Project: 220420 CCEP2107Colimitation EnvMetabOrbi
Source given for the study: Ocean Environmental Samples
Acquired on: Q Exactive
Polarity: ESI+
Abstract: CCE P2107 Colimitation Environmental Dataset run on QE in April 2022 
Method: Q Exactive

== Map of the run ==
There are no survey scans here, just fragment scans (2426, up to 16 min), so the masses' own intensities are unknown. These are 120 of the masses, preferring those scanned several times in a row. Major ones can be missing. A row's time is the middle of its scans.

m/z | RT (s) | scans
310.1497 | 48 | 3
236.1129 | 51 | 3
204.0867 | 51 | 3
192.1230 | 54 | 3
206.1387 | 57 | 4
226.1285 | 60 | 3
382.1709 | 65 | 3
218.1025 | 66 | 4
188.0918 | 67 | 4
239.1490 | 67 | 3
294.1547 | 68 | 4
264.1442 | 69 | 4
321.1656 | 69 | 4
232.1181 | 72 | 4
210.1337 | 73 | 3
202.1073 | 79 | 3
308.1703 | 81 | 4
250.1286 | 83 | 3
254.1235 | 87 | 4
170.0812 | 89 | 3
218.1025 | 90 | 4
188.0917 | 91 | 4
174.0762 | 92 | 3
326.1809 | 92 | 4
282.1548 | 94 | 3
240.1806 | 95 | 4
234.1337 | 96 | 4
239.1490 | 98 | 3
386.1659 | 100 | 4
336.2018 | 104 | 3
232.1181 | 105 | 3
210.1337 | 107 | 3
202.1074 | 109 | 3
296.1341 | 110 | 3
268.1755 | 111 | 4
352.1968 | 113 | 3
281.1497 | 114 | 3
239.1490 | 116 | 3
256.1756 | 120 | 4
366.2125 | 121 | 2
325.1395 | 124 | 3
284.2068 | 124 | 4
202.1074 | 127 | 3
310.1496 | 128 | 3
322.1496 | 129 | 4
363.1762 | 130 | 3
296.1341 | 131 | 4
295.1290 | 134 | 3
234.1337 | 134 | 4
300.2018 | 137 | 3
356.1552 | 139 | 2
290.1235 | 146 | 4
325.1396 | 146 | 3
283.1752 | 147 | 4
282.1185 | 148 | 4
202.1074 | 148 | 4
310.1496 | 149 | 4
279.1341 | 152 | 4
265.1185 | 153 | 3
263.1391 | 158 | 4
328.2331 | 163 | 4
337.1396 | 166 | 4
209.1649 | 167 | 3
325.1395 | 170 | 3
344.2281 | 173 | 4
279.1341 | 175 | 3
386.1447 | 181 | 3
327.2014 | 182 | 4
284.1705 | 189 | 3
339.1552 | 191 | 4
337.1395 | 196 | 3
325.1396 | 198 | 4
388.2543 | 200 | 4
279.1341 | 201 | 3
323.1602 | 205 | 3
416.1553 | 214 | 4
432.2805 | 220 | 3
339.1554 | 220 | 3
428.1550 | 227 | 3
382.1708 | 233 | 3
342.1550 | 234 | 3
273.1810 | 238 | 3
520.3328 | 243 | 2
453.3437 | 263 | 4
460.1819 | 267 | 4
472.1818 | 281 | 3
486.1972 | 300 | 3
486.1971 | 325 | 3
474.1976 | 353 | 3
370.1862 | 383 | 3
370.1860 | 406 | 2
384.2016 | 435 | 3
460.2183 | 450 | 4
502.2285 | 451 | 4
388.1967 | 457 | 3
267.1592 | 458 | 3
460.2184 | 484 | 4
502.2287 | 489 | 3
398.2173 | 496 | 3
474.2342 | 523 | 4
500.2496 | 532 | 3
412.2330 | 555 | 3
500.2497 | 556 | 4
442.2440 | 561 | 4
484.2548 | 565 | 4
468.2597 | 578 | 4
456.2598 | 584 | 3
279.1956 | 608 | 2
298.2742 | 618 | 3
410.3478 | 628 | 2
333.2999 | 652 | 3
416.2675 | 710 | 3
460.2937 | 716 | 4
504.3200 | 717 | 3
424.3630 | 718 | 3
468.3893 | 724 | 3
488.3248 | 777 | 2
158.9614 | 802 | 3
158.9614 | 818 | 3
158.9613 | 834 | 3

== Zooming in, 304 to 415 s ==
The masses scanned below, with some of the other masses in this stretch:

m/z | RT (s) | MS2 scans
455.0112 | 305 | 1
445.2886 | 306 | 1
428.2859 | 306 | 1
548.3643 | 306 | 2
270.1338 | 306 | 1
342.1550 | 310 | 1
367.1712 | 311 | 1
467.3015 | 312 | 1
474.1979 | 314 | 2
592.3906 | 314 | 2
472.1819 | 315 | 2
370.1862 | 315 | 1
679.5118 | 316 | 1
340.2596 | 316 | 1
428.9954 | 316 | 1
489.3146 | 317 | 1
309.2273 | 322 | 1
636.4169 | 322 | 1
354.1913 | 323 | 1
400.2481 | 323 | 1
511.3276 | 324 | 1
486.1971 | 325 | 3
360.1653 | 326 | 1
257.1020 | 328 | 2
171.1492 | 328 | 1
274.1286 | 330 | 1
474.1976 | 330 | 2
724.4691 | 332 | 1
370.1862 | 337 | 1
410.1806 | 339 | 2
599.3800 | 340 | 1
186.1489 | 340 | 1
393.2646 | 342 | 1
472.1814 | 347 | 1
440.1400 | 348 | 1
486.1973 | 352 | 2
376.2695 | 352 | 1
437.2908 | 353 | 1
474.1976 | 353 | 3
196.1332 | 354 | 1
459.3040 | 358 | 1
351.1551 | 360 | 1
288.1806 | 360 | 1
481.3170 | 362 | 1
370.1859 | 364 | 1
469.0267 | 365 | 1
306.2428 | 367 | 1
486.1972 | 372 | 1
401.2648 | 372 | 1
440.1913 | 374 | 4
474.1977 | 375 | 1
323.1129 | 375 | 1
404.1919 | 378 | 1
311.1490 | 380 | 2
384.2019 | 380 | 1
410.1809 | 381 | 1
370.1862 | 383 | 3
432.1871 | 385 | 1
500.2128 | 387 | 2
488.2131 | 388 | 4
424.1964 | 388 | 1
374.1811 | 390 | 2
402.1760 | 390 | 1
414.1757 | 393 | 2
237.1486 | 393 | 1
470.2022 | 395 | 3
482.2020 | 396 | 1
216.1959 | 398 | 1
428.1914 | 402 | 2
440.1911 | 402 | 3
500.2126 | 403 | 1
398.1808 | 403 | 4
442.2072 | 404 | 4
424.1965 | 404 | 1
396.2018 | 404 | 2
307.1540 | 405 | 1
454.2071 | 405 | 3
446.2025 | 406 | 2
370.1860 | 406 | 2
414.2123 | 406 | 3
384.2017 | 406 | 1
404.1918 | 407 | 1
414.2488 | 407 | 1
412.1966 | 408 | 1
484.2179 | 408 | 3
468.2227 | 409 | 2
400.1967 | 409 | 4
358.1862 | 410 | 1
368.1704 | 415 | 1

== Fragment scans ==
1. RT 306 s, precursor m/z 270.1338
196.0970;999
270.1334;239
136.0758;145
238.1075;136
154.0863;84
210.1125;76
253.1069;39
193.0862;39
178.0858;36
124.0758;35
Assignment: Composition C13H20NO5+; not identified further.
Fragment ions: m/z 136.0758 C8H10NO+; m/z 154.0863 C8H12NO2+; m/z 196.0970 C10H14NO3+; m/z 210.1125 C11H16NO3+; m/z 238.1075 C12H16NO4+; m/z 270.1334 precursor

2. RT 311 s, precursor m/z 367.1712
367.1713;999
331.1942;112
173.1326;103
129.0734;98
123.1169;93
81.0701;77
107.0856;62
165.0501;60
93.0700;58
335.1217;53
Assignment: Neutral losses: HCl to 331.1942. Small ions: 173.1326 C13H17+, 123.1169 C9H15+, 107.0856 C8H11+, 93.0700 C7H9+, 81.0701 C6H9+. Formula: undetermined. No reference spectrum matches.

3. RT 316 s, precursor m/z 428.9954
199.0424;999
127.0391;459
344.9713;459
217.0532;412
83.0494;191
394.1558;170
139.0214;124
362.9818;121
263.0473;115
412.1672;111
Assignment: Small ions: 127.0391 C6H7O3+, 83.0494 C5H7O+. Formula: undetermined. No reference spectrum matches.

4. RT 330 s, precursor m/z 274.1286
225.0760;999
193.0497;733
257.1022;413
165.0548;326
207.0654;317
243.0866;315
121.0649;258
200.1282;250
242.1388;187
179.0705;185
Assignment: Composition C12H20NO6+; not identified further.
Fragment ions: m/z 121.0649 C8H9O+; m/z 165.0548 C9H9O3+; m/z 179.0705 C10H11O3+; m/z 193.0497 C10H9O4+; m/z 200.1282 C10H18NO3+; m/z 207.0654 C11H11O4+; m/z 225.0760 C11H13O5+; m/z 243.0866 C11H15O6+; m/z 257.1022 C12H17O6+

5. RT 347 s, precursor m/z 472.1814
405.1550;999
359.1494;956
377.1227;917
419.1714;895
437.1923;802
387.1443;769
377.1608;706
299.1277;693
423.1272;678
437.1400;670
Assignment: Likely formula C21H26O11 ([M+NH4]+, ion C21H30NO11+).
Fragment ions: m/z 299.1277 C18H19O4+; m/z 359.1494 C20H23O6+; m/z 377.1227 C19H21O8+; m/z 377.1608 C20H25O7+

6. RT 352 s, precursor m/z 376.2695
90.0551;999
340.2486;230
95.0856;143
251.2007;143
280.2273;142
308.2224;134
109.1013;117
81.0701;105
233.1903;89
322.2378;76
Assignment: Likely formula C19H37NO6 ([M+H]+, ion C19H38NO6+). Class: Carboxylic acids and derivatives.
Fragment ions: m/z 81.0701 C6H9+; m/z 90.0551 C3H8NO2+; m/z 95.0856 C7H11+; m/z 109.1013 C8H13+; m/z 233.1903 C16H25O+; m/z 251.2007 C16H27O2+; m/z 280.2273 C17H30NO2+; m/z 308.2224 C18H30NO3+; m/z 322.2378 C19H32NO3+; m/z 340.2486 C19H34NO4+

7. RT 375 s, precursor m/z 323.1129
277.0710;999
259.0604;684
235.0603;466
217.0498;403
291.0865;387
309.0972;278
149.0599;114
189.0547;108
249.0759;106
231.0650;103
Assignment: Composition C16H19O7+; not identified further.
Fragment ions: m/z 149.0599 C9H9O2+; m/z 189.0547 C11H9O3+; m/z 217.0498 C12H9O4+; m/z 231.0650 C13H11O4+; m/z 235.0603 C12H11O5+; m/z 249.0759 C13H13O5+; m/z 259.0604 C14H11O5+; m/z 277.0710 C14H13O6+; m/z 291.0865 C15H15O6+; m/z 309.0972 C15H17O7+

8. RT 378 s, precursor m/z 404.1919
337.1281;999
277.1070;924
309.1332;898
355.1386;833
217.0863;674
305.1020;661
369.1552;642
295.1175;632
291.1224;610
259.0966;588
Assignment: Likely formula C18H26O9 ([M+NH4]+, ion C18H30NO9+).
Fragment ions: m/z 217.0863 C13H13O3+; m/z 259.0966 C15H15O4+; m/z 277.1070 C15H17O5+; m/z 291.1224 C16H19O5+; m/z 295.1175 C15H19O6+; m/z 305.1020 C16H17O6+; m/z 309.1332 C16H21O6+; m/z 337.1281 C17H21O7+; m/z 355.1386 C17H23O8+; m/z 369.1552 C18H25O8+

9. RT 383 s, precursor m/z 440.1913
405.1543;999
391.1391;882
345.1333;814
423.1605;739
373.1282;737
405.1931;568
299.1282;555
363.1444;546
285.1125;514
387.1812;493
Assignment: Likely formula C21H26O9 ([M+NH4]+, ion C21H30NO9+).
Fragment ions: m/z 299.1282 C18H19O4+; m/z 345.1333 C19H21O6+; m/z 363.1444 C19H23O7+; m/z 373.1282 C20H21O7+; m/z 391.1391 C20H23O8+; m/z 405.1543 C21H25O8+

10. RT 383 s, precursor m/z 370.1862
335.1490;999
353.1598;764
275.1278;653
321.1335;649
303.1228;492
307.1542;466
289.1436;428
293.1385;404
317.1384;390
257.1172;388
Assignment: Composition C18H28NO7+; not identified further.
Fragment ions: m/z 257.1172 C16H17O3+; m/z 275.1278 C16H19O4+; m/z 289.1436 C17H21O4+; m/z 293.1385 C16H21O5+; m/z 303.1228 C17H19O5+; m/z 307.1542 C17H23O5+; m/z 317.1384 C18H21O5+; m/z 321.1335 C17H21O6+; m/z 335.1490 C18H23O6+; m/z 353.1598 C18H25O7+

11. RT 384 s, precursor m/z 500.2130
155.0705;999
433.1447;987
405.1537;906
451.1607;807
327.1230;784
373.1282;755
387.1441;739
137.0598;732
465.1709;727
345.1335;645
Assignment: Likely formula C23H30O11 ([M+NH4]+, ion C23H34NO11+).
Fragment ions: m/z 137.0598 C8H9O2+; m/z 155.0705 C8H11O3+; m/z 373.1282 C20H21O7+; m/z 387.1441 C21H23O7+; m/z 405.1537 C21H25O8+; m/z 451.1607 C22H27O10+

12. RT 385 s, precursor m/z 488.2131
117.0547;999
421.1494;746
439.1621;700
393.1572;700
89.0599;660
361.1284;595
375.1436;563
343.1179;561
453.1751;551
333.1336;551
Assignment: Likely formula C22H30O11 ([M+NH4]+, ion C22H34NO11+).
Fragment ions: m/z 89.0599 C4H9O2+; m/z 117.0547 C5H9O3+; m/z 343.1179 C19H19O6+; m/z 361.1284 C19H21O7+; m/z 375.1436 C20H23O7+; m/z 421.1494 C21H25O9+; m/z 453.1751 C22H29O10+

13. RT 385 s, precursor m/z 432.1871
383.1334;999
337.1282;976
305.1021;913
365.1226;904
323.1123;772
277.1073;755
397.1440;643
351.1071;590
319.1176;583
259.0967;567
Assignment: Likely formula C19H26O10 ([M+NH4]+, ion C19H30NO10+).
Fragment ions: m/z 305.1021 C16H17O6+; m/z 319.1176 C17H19O6+; m/z 323.1123 C16H19O7+; m/z 337.1282 C17H21O7+; m/z 351.1071 C17H19O8+; m/z 365.1226 C18H21O8+; m/z 383.1334 C18H23O9+

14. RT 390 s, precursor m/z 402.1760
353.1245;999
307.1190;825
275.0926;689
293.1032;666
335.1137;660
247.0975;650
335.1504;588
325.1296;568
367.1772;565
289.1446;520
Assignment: Likely formula C18H24O9 ([M+NH4]+, ion C18H28NO9+).

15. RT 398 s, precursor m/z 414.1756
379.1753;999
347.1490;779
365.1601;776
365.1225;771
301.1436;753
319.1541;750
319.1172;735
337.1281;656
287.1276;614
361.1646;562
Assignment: Likely formula C19H24O9 ([M+NH4]+, ion C19H28NO9+).
Fragment ions: m/z 287.1276 C17H19O4+; m/z 301.1436 C18H21O4+; m/z 319.1172 C17H19O6+; m/z 319.1541 C18H23O5+; m/z 337.1281 C17H21O7+; m/z 365.1225 C18H21O8+

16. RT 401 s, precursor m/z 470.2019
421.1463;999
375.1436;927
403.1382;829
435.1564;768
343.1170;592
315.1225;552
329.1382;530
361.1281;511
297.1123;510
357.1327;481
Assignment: Likely formula C22H28O10 ([M+NH4]+, ion C22H32NO10+).
Fragment ions: m/z 329.1382 C19H21O5+; m/z 343.1170 C19H19O6+; m/z 357.1327 C20H21O6+; m/z 361.1281 C19H21O7+; m/z 375.1436 C20H23O7+; m/z 403.1382 C21H23O8+

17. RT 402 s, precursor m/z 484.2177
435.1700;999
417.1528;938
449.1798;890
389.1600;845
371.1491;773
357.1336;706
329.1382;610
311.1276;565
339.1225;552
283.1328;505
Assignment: Likely formula C23H30O10 ([M+NH4]+, ion C23H34NO10+).

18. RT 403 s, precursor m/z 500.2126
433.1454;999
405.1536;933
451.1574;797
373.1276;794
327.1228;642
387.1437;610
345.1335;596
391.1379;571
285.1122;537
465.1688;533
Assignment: Composition C23H34NO11+; not identified further.
Fragment ions: m/z 373.1276 C20H21O7+; m/z 387.1437 C21H23O7+; m/z 391.1379 C20H23O8+; m/z 405.1536 C21H25O8+

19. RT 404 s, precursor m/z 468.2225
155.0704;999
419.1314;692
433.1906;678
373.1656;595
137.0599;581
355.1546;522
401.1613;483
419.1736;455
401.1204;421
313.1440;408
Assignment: Composition C23H34NO9+; not identified further.

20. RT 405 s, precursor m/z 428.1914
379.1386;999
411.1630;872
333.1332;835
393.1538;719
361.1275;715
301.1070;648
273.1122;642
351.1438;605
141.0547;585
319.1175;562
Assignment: Likely formula C20H26O9 ([M+NH4]+, ion C20H30NO9+). This scan alone may not settle the call.
Fragment ions: m/z 141.0547 C7H9O3+; m/z 301.1070 C17H17O5+; m/z 319.1175 C17H19O6+; m/z 333.1332 C18H21O6+; m/z 351.1438 C18H23O7+; m/z 361.1275 C19H21O7+; m/z 379.1386 C19H23O8+; m/z 393.1538 C20H25O8+

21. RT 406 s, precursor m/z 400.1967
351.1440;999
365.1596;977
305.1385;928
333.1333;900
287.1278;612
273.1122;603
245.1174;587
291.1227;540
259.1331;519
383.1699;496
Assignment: Likely formula C19H26O8 ([M+NH4]+, ion C19H30NO8+).
Fragment ions: m/z 259.1331 C16H19O3+; m/z 273.1122 C16H17O4+; m/z 287.1278 C17H19O4+; m/z 291.1227 C16H19O5+; m/z 305.1385 C17H21O5+; m/z 333.1333 C18H21O6+; m/z 351.1440 C18H23O7+; m/z 365.1596 C19H25O7+; m/z 383.1699 C19H27O8+

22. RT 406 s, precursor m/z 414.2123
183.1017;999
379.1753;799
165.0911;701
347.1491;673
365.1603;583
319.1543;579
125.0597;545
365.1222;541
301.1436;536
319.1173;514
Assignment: Likely formula C20H28O8 ([M+NH4]+, ion C20H32NO8+).
Fragment ions: m/z 125.0597 C7H9O2+; m/z 165.0911 C10H13O2+; m/z 183.1017 C10H15O3+; m/z 301.1436 C18H21O4+; m/z 319.1173 C17H19O6+; m/z 319.1543 C18H23O5+; m/z 347.1491 C19H23O6+; m/z 365.1603 C19H25O7+; m/z 379.1753 C20H27O7+

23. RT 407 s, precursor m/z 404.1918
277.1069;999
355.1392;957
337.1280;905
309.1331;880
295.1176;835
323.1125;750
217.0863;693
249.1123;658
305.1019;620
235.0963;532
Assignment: Composition C18H30NO9+; not identified further.
Fragment ions: m/z 217.0863 C13H13O3+; m/z 277.1069 C15H17O5+; m/z 295.1176 C15H19O6+; m/z 305.1019 C16H17O6+; m/z 309.1331 C16H21O6+; m/z 323.1125 C16H19O7+; m/z 337.1280 C17H21O7+; m/z 355.1392 C17H23O8+

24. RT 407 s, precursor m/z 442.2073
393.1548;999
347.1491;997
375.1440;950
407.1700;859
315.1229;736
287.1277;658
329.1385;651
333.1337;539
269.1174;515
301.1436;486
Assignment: Likely formula C21H28O9 ([M+NH4]+, ion C21H32NO9+).
Fragment ions: m/z 301.1436 C18H21O4+; m/z 315.1229 C18H19O5+; m/z 329.1385 C19H21O5+; m/z 333.1337 C18H21O6+; m/z 347.1491 C19H23O6+; m/z 375.1440 C20H23O7+; m/z 393.1548 C20H25O8+; m/z 407.1700 C21H27O8+

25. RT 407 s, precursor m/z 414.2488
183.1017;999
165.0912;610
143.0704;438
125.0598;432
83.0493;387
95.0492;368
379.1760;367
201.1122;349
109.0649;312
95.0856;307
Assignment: Likely formula C21H35NO7 ([M+H]+, ion C21H36NO7+).
Fragment ions: m/z 83.0493 C5H7O+; m/z 95.0492 C6H7O+; m/z 95.0856 C7H11+; m/z 109.0649 C7H9O+; m/z 125.0598 C7H9O2+; m/z 143.0704 C7H11O3+; m/z 165.0912 C10H13O2+; m/z 183.1017 C10H15O3+; m/z 201.1122 C10H17O4+

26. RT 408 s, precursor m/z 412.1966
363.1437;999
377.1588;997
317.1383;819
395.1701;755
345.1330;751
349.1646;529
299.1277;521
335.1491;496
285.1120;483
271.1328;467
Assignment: Likely formula C20H26O8 ([M+NH4]+, ion C20H30NO8+).
Fragment ions: m/z 271.1328 C17H19O3+; m/z 285.1120 C17H17O4+; m/z 299.1277 C18H19O4+; m/z 317.1383 C18H21O5+; m/z 335.1491 C18H23O6+; m/z 345.1330 C19H21O6+; m/z 349.1646 C19H25O6+; m/z 363.1437 C19H23O7+; m/z 377.1588 C20H25O7+; m/z 395.1701 C20H27O8+

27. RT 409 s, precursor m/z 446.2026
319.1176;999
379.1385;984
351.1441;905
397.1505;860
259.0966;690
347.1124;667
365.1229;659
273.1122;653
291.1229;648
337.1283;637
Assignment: Likely formula C20H28O10 ([M+NH4]+, ion C20H32NO10+).
Fragment ions: m/z 319.1176 C17H19O6+; m/z 337.1283 C17H21O7+; m/z 347.1124 C18H19O7+; m/z 351.1441 C18H23O7+; m/z 365.1229 C18H21O8+; m/z 379.1385 C19H23O8+; m/z 397.1505 C19H25O9+

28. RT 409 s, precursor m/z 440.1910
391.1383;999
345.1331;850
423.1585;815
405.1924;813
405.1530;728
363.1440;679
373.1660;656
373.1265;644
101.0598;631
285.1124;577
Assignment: Likely formula C21H26O9 ([M+NH4]+, ion C21H30NO9+).
Fragment ions: m/z 101.0598 C5H9O2+; m/z 345.1331 C19H21O6+; m/z 363.1440 C19H23O7+; m/z 391.1383 C20H23O8+

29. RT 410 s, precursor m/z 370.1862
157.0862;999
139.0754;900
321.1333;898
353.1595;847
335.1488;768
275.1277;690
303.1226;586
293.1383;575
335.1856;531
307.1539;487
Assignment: Composition C18H28NO7+; not identified further.
Fragment ions: m/z 139.0754 C8H11O2+; m/z 157.0862 C8H13O3+; m/z 275.1277 C16H19O4+; m/z 293.1383 C16H21O5+; m/z 303.1226 C17H19O5+; m/z 307.1539 C17H23O5+; m/z 321.1333 C17H21O6+; m/z 335.1488 C18H23O6+; m/z 353.1595 C18H25O7+

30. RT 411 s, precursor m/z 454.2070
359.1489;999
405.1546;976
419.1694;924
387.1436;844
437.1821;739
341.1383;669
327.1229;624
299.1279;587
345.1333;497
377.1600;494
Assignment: Likely formula C22H28O9 ([M+NH4]+, ion C22H32NO9+).
Fragment ions: m/z 327.1229 C19H19O5+; m/z 341.1383 C20H21O5+; m/z 345.1333 C19H21O6+; m/z 359.1489 C20H23O6+; m/z 377.1600 C20H25O7+; m/z 387.1436 C21H23O7+; m/z 405.1546 C21H25O8+; m/z 419.1694 C22H27O8+; m/z 437.1821 C22H29O9+

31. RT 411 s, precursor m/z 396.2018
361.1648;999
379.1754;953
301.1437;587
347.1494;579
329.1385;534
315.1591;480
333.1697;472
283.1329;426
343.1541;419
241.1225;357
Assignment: Likely formula C20H26O7 ([M+NH4]+, ion C20H30NO7+).
Fragment ions: m/z 283.1329 C18H19O3+; m/z 301.1437 C18H21O4+; m/z 315.1591 C19H23O4+; m/z 329.1385 C19H21O5+; m/z 333.1697 C19H25O5+; m/z 343.1541 C20H23O5+; m/z 347.1494 C19H23O6+; m/z 361.1648 C20H25O6+; m/z 379.1754 C20H27O7+

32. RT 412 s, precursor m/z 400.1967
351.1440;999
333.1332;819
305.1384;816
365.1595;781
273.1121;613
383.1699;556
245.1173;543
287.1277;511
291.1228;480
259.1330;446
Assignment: Likely formula C19H26O8 ([M+NH4]+, ion C19H30NO8+).
Fragment ions: m/z 259.1330 C16H19O3+; m/z 273.1121 C16H17O4+; m/z 287.1277 C17H19O4+; m/z 291.1228 C16H19O5+; m/z 305.1384 C17H21O5+; m/z 333.1332 C18H21O6+; m/z 351.1440 C18H23O7+; m/z 365.1595 C19H25O7+; m/z 383.1699 C19H27O8+

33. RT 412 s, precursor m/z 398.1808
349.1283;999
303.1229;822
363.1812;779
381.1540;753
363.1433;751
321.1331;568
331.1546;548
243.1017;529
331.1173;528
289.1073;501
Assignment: Composition C19H28NO8+; not identified further.
Fragment ions: m/z 289.1073 C16H17O5+; m/z 303.1229 C17H19O5+; m/z 321.1331 C17H21O6+; m/z 331.1173 C18H19O6+; m/z 349.1283 C18H21O7+; m/z 363.1433 C19H23O7+; m/z 381.1540 C19H25O8+

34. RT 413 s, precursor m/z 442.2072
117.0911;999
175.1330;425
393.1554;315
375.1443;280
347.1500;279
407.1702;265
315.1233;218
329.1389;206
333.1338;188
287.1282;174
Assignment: Likely formula C21H28O9 ([M+NH4]+, ion C21H32NO9+).
Fragment ions: m/z 117.0911 C6H13O2+; m/z 175.1330 C9H19O3+; m/z 315.1233 C18H19O5+; m/z 329.1389 C19H21O5+; m/z 333.1338 C18H21O6+; m/z 347.1500 C19H23O6+; m/z 375.1443 C20H23O7+; m/z 393.1554 C20H25O8+; m/z 407.1702 C21H27O8+

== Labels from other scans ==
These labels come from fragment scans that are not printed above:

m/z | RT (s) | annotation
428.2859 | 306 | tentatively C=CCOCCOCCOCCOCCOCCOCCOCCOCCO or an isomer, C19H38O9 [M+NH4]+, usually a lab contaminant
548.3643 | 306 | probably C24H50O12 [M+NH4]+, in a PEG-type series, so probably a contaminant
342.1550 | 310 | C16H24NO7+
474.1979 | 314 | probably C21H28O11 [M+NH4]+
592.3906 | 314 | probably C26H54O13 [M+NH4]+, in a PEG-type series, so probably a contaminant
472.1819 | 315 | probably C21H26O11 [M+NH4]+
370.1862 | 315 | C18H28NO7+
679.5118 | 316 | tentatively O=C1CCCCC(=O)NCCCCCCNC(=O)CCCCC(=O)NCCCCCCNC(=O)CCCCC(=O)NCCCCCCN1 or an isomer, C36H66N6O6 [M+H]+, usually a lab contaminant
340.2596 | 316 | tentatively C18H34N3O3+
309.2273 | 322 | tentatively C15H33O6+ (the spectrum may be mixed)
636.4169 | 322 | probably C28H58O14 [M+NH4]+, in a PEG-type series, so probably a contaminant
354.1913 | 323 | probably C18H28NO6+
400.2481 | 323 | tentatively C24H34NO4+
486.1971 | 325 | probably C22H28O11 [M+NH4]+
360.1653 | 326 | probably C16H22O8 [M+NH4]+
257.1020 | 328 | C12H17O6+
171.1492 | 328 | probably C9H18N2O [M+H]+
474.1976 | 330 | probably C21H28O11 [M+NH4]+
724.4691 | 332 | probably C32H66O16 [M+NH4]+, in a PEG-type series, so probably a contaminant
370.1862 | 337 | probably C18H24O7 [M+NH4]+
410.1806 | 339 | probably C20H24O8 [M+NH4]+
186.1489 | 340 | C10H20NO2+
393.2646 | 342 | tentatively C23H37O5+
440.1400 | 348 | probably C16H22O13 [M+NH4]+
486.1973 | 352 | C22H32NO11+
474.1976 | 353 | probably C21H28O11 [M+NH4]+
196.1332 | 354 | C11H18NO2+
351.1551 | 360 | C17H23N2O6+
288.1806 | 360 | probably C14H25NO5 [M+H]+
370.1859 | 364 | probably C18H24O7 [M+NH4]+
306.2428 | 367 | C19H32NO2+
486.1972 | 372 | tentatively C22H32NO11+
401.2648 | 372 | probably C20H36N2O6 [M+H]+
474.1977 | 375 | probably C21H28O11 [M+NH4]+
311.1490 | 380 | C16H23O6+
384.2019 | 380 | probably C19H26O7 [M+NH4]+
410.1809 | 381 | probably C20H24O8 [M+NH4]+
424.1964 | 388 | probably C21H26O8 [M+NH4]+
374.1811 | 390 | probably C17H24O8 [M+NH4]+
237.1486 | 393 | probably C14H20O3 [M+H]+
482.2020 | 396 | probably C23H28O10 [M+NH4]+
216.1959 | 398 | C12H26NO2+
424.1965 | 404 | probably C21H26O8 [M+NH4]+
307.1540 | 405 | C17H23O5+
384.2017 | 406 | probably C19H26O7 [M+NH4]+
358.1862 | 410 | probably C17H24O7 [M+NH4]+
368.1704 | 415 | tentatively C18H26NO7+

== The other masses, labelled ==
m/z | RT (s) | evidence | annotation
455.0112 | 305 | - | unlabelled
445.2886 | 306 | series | likely a PEG-type polymer or detergent, one of a series 44.026 Da apart in neutral mass
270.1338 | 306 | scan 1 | C13H20NO5+
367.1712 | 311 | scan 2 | unlabelled
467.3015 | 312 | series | likely a PEG-type polymer or detergent, one of a series 44.026 Da apart in neutral mass
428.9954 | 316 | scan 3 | unlabelled
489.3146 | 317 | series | likely a PEG-type polymer or detergent, one of a series 44.026 Da apart in neutral mass
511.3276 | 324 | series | likely a PEG-type polymer or detergent, one of a series 44.026 Da apart in neutral mass
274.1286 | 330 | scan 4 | C12H20NO6+
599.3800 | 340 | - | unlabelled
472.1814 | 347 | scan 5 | probably C21H26O11 [M+NH4]+
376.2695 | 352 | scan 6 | probably C19H37NO6 [M+H]+
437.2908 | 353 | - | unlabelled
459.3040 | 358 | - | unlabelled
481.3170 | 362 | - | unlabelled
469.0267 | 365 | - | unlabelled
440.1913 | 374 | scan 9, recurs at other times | probably C21H26O9 [M+NH4]+ (perhaps background, or a peak's tail)
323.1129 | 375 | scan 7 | C16H19O7+
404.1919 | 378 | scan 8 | probably C18H26O9 [M+NH4]+
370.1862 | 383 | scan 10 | C18H28NO7+
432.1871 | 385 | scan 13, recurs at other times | probably C19H26O10 [M+NH4]+ (perhaps background, or a peak's tail)
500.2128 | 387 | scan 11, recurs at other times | probably C23H30O11 [M+NH4]+ (perhaps background, or a peak's tail)
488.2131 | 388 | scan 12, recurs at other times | probably C22H30O11 [M+NH4]+ (perhaps background, or a peak's tail)
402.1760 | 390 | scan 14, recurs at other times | probably C18H24O9 [M+NH4]+ (perhaps background, or a peak's tail)
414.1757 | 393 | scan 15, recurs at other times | probably C19H24O9 [M+NH4]+ (perhaps background, or a peak's tail)
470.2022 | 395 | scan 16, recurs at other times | probably C22H28O10 [M+NH4]+ (perhaps background, or a peak's tail)
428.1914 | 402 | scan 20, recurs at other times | probably C20H26O9 [M+NH4]+ (perhaps background, or a peak's tail)
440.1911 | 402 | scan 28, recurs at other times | probably C21H26O9 [M+NH4]+ (perhaps background, or a peak's tail)
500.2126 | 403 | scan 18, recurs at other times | C23H34NO11+ (perhaps background, or a peak's tail)
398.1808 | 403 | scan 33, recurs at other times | C19H28NO8+ (perhaps background, or a peak's tail)
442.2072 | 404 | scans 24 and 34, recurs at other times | probably C21H28O9 [M+NH4]+ (perhaps background, or a peak's tail)
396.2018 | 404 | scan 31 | probably C20H26O7 [M+NH4]+
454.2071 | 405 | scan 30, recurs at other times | probably C22H28O9 [M+NH4]+ (perhaps background, or a peak's tail)
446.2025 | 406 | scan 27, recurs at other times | probably C20H28O10 [M+NH4]+ (perhaps background, or a peak's tail)
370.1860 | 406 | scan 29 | C18H28NO7+
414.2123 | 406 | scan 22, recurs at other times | probably C20H28O8 [M+NH4]+ (perhaps background, or a peak's tail)
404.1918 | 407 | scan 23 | C18H30NO9+
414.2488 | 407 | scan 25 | probably C21H35NO7 [M+H]+
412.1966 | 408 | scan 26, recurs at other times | probably C20H26O8 [M+NH4]+ (perhaps background, or a peak's tail)
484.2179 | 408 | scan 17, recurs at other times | probably C23H30O10 [M+NH4]+ (perhaps background, or a peak's tail)
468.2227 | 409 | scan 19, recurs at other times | probably C23H34NO9+ (perhaps background, or a peak's tail)
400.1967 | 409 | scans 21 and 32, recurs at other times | probably C19H26O8 [M+NH4]+ (perhaps background, or a peak's tail)